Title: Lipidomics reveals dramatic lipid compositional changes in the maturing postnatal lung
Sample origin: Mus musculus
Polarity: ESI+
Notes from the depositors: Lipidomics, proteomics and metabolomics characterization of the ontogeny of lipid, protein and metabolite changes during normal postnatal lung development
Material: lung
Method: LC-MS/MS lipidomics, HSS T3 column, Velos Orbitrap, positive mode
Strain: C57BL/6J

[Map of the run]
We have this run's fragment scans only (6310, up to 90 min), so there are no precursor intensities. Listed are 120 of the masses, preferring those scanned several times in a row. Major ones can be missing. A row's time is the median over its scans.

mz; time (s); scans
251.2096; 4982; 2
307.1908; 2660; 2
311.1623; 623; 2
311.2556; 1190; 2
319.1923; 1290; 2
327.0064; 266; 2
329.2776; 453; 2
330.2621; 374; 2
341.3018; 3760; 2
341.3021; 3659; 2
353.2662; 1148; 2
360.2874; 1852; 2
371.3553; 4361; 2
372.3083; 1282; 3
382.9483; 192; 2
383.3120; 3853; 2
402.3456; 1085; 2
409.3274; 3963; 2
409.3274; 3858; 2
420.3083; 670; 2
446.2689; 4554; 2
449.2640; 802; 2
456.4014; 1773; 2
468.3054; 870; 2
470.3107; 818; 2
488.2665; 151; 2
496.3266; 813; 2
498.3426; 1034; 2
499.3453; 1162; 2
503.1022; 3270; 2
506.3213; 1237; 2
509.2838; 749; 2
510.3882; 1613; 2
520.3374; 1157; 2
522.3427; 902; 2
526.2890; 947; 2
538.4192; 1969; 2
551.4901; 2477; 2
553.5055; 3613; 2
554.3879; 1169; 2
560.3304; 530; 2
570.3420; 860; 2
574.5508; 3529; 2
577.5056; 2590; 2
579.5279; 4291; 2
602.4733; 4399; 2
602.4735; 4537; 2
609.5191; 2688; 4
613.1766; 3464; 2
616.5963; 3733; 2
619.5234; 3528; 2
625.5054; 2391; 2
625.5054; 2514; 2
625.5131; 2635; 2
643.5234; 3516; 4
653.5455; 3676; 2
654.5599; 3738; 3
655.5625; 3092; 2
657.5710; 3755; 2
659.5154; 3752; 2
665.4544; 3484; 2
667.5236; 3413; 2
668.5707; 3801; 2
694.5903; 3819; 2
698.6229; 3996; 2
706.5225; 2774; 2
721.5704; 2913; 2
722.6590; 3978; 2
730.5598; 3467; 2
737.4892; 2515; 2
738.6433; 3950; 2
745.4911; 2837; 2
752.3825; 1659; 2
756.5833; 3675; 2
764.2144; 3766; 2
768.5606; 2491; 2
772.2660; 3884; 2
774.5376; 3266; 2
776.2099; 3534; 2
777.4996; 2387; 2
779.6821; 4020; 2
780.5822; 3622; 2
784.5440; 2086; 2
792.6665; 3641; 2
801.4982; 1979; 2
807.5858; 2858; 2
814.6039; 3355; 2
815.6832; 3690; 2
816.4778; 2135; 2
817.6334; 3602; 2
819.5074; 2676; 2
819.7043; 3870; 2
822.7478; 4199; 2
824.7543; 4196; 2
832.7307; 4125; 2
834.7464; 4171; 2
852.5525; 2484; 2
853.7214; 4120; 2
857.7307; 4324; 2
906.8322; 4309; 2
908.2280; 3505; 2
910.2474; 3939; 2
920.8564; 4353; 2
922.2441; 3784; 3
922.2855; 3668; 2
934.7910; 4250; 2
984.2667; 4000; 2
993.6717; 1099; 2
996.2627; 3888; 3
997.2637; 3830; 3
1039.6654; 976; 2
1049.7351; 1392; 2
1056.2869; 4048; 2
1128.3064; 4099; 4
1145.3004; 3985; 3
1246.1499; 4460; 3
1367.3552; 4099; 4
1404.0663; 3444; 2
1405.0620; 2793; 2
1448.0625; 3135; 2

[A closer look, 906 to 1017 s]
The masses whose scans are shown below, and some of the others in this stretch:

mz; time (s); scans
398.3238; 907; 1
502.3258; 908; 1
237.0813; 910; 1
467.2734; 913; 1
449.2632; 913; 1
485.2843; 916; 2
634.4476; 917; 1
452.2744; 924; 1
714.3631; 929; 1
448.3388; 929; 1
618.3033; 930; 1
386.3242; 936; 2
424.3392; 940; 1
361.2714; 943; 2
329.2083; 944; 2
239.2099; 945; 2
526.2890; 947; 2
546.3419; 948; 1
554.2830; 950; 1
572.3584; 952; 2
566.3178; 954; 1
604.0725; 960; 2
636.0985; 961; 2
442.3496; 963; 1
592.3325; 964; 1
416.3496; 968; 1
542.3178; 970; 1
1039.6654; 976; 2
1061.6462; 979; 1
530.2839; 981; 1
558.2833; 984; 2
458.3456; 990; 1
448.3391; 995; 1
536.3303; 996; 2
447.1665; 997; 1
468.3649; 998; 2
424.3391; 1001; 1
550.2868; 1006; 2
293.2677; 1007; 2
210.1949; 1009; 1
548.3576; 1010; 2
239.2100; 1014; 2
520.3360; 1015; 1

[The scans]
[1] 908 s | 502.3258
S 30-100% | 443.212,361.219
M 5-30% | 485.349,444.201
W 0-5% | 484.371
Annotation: Ion formula probably C26H49NO6P+. A better scan would help confirm this.

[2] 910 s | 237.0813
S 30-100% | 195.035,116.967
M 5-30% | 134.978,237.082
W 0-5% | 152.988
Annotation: Reads as inorganic or metal-containing ion. Confidence 0.93.

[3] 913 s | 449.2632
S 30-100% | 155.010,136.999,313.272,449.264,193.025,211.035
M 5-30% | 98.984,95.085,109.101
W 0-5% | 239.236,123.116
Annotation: Ranked ion formulas (unconfirmed): C22H42O7P+ 0.52. The first would be C22H41O7P as [M+H]+. Under C22H42O7P+: assigned ions: 313.272 C19H37O3+, 239.236 C16H31O+, 211.035 C6H12O6P+, 193.025 C6H10O5P+, 155.010 C3H8O5P+, 136.999 C3H6O4P+, 123.116 C9H15+, 109.101 C8H13+, 98.984 H4O4P+, 95.085 C7H11+. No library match.

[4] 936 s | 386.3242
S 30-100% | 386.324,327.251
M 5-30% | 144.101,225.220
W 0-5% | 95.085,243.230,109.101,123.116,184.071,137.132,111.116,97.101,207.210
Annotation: Ion formula C22H44NO4+; adduct and structure open. Confidence 1.00.
Fragment ions: 386.324 precursor; 327.251 C19H35O4+; 243.230 C15H31O2+; 225.220 C15H29O+; 144.101 C7H14NO2+; 137.132 C10H17+; 123.116 C9H15+; 111.116 C8H15+; 109.101 C8H13+; 95.085 C7H11+

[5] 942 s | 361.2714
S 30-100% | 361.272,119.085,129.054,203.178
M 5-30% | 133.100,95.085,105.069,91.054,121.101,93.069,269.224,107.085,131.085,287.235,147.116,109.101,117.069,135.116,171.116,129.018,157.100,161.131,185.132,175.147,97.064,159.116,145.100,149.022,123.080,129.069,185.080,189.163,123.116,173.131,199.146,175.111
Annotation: Ion formula C23H37O3+; adduct and structure open. Confidence 1.00.
Fragment ions: 361.272 precursor; 287.235 C20H31O+; 269.224 C20H29+; 203.178 C15H23+; 189.163 C14H21+; 185.132 C14H17+; 175.147 C13H19+; 175.111 C12H15O+; 173.131 C13H17+; 171.116 C13H15+; 161.131 C12H17+; 159.116 C12H15+; 157.100 C12H13+; 149.022 C8H5O3+; 147.116 C11H15+; 145.100 C11H13+; 135.116 C10H15+; 133.100 C10H13+; 131.085 C10H11+; 129.069 C10H9+; 129.054 C6H9O3+; 123.116 C9H15+; 123.080 C8H11O+; 121.101 C9H13+; 119.085 C9H11+; 117.069 C9H9+; 109.101 C8H13+; 107.085 C8H11+; 105.069 C8H9+; 97.064 C6H9O+; 95.085 C7H11+; 93.069 C7H9+; 91.054 C7H7+

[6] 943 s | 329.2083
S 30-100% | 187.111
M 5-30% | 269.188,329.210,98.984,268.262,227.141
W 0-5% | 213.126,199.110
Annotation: C21H29O3+; most likely C21H28O3 as [M+H]+. No structure assigned. Confidence 0.97. Class: Prenol lipids.
Fragment ions: 329.210 precursor; 269.188 C19H25O+; 227.141 C16H19O+; 187.111 C13H15O+
Candidates for C21H28O3 [M+H]+, with the chance of each: 0.49 methyl 7-oxodehydroabietate, COC(=O)C1(C)CCCC2(C)c3ccc(C(C)C)cc3C(=O)CC12; 0.14 COC(=O)C1(C)CCCC2(C)c3cc(O)c(C(C)C)cc3C=CC12; 0.06 C=C(C)c1cc(O)cc2c1CCC1C(C)(C(=O)OC)CCCC21C; 0.31 not listed

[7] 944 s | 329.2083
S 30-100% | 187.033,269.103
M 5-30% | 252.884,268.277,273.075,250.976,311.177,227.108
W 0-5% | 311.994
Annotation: Ion formula C21H29O3+; adduct and structure open. A better scan would help confirm this. Much of the strong signal is not assigned to this ion.

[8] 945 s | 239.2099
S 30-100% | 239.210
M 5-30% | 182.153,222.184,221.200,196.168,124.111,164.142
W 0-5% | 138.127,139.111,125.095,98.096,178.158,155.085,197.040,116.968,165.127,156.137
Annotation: C14H27N2O+; most likely C14H26N2O as [M+H]+. No structure assigned. Confidence 0.72.
Fragment ions: 239.210 precursor; 222.184 C14H24NO+; 221.200 C14H25N2+; 196.168 C12H22NO+; 182.153 C11H20NO+; 178.158 C12H20N+; 164.142 C11H18N+; 139.111 C9H15O+; 138.127 C9H16N+; 125.095 C8H13O+; 124.111 C8H14N+; 98.096 C6H12N+

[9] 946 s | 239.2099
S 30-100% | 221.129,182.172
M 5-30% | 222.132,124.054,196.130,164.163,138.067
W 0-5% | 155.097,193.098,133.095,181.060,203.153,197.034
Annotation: Ion formula C14H27N2O+; adduct and structure open. A better scan would help confirm this. Much of the strong signal is not assigned to this ion.

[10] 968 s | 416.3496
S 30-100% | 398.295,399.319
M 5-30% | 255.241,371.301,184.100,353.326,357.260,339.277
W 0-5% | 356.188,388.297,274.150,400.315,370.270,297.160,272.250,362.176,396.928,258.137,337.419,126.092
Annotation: Ion formula probably C27H46NO2+. Much of the strong signal is not assigned to this ion.

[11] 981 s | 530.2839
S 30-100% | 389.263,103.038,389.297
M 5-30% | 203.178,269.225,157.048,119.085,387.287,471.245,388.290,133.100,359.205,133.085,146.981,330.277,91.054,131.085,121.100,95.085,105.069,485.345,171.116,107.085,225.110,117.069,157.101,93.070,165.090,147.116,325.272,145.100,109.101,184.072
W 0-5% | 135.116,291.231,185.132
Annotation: Ion formula C26H45NO8P+; adduct and structure open. Confidence 0.98. Class: Glycerophospholipids.
Fragment ions: 387.287 C25H39O3+; 330.277 C22H36NO+; 325.272 C20H37O3+; 291.231 C19H31O2+; 269.225 C20H29+; 225.110 C12H17O4+; 203.178 C15H23+; 185.132 C14H17+; 184.072 C5H15NO4P+; 171.116 C13H15+; 165.090 C10H13O2+; 157.101 C12H13+; 157.048 C7H9O4+; 147.116 C11H15+; 145.100 C11H13+; 135.116 C10H15+; 133.100 C10H13+; 133.085 C6H13O3+; 131.085 C10H11+; 121.100 C9H13+; 119.085 C9H11+; 117.069 C9H9+; 109.101 C8H13+; 107.085 C8H11+; 105.069 C8H9+; 103.038 C4H7O3+; 95.085 C7H11+; 93.070 C7H9+; 91.054 C7H7+

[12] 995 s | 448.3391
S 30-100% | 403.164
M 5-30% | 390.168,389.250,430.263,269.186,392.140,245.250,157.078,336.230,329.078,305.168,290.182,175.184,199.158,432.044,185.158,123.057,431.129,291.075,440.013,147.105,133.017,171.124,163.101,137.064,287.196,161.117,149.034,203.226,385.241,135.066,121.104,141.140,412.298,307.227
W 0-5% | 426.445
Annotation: Ion formula probably C27H46NO4+. Much of the strong signal is not assigned to this ion.

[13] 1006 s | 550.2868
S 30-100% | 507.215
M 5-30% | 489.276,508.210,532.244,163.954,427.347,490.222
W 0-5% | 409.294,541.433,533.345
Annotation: Ion formula C27H46NNaO7P+; adduct and structure open. A better scan would help confirm this. Much of the strong signal is not assigned to this ion.

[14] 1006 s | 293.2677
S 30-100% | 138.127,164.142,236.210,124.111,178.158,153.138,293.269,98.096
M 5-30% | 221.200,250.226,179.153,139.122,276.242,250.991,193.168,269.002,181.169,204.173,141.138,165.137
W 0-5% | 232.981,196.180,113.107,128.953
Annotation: C17H33N4+; most likely C17H32N4 as [M+H]+. No structure assigned. Confidence 0.95.
Fragment ions: 293.269 precursor; 276.242 C17H30N3+; 250.226 C15H28N3+; 236.210 C14H26N3+; 221.200 C14H25N2+; 204.173 C14H22N+; 196.180 C11H22N3+; 193.168 C12H21N2+; 181.169 C11H21N2+; 179.153 C11H19N2+; 178.158 C12H20N+; 165.137 C10H17N2+; 164.142 C11H18N+; 153.138 C9H17N2+; 141.138 C8H17N2+; 139.122 C8H15N2+; 138.127 C9H16N+; 124.111 C8H14N+; 113.107 C6H13N2+; 98.096 C6H12N+

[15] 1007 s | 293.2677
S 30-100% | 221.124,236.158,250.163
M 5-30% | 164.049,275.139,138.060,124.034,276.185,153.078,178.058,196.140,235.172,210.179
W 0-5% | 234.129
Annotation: Ion formula C17H33N4+; adduct and structure open. A better scan would help confirm this. Much of the strong signal is not assigned to this ion.

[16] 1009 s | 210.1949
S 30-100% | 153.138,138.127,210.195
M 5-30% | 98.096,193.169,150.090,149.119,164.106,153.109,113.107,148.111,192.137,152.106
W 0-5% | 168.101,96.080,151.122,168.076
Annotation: C12H24N3+; most likely C12H23N3 as [M+H]+. No structure assigned. Confidence 0.84.
Fragment ions: 210.195 precursor; 193.169 C12H21N2+; 153.138 C9H17N2+; 149.119 C10H15N+•; 138.127 C9H16N+; 113.107 C6H13N2+; 98.096 C6H12N+; 96.080 C6H10N+

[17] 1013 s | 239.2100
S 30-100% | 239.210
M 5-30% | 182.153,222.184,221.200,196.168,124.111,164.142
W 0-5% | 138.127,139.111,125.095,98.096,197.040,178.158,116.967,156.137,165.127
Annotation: C14H27N2O+; most likely C14H26N2O as [M+H]+. No structure assigned. Confidence 0.72.
Fragment ions: 239.210 precursor; 222.184 C14H24NO+; 221.200 C14H25N2+; 196.168 C12H22NO+; 182.153 C11H20NO+; 178.158 C12H20N+; 164.142 C11H18N+; 139.111 C9H15O+; 138.127 C9H16N+; 125.095 C8H13O+; 124.111 C8H14N+; 98.096 C6H12N+

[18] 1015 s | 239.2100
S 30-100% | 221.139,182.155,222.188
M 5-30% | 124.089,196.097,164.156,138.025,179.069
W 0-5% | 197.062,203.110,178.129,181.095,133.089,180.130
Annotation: Ion formula C14H27N2O+; adduct and structure open. A better scan would help confirm this. Much of the strong signal is not assigned to this ion.

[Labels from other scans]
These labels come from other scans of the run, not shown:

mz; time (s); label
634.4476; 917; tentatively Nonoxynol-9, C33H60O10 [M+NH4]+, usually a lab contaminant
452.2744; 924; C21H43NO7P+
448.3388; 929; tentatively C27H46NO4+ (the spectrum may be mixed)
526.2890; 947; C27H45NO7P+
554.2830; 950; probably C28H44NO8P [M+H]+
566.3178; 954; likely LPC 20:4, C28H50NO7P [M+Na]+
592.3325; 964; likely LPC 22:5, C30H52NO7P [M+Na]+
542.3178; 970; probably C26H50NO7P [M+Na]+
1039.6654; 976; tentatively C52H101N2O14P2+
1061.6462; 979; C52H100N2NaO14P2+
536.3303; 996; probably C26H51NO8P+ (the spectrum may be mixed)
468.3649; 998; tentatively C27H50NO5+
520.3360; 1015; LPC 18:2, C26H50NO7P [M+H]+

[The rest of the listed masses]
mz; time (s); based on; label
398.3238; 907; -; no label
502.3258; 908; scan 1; tentatively C26H49NO6P+
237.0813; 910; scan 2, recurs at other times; probably an inorganic or metal-containing ion (perhaps background, or a peak's tail)
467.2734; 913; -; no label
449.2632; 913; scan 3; no label
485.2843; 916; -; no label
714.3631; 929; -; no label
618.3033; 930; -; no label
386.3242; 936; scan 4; C22H44NO4+
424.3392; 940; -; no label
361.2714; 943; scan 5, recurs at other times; C23H37O3+ (perhaps background, or a peak's tail)
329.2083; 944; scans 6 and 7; probably C21H28O3 [M+H]+
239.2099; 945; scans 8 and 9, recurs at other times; probably C14H26N2O [M+H]+ (perhaps background, or a peak's tail)
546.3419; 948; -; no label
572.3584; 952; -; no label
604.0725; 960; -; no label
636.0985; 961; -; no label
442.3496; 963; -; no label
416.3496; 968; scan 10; tentatively C27H46NO2+ (the spectrum may be mixed)
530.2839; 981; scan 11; C26H45NO8P+
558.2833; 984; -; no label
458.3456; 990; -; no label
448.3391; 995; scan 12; tentatively C27H46NO4+ (the spectrum may be mixed)
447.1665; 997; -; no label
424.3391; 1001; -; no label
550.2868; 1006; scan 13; probably C27H46NNaO7P+ (the spectrum may be mixed)
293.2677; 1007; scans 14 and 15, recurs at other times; probably C17H32N4 [M+H]+ (perhaps background, or a peak's tail)
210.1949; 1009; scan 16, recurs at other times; probably C12H23N3 [M+H]+ (perhaps background, or a peak's tail)
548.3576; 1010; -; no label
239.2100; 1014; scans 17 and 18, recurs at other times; probably C14H26N2O [M+H]+ (perhaps background, or a peak's tail)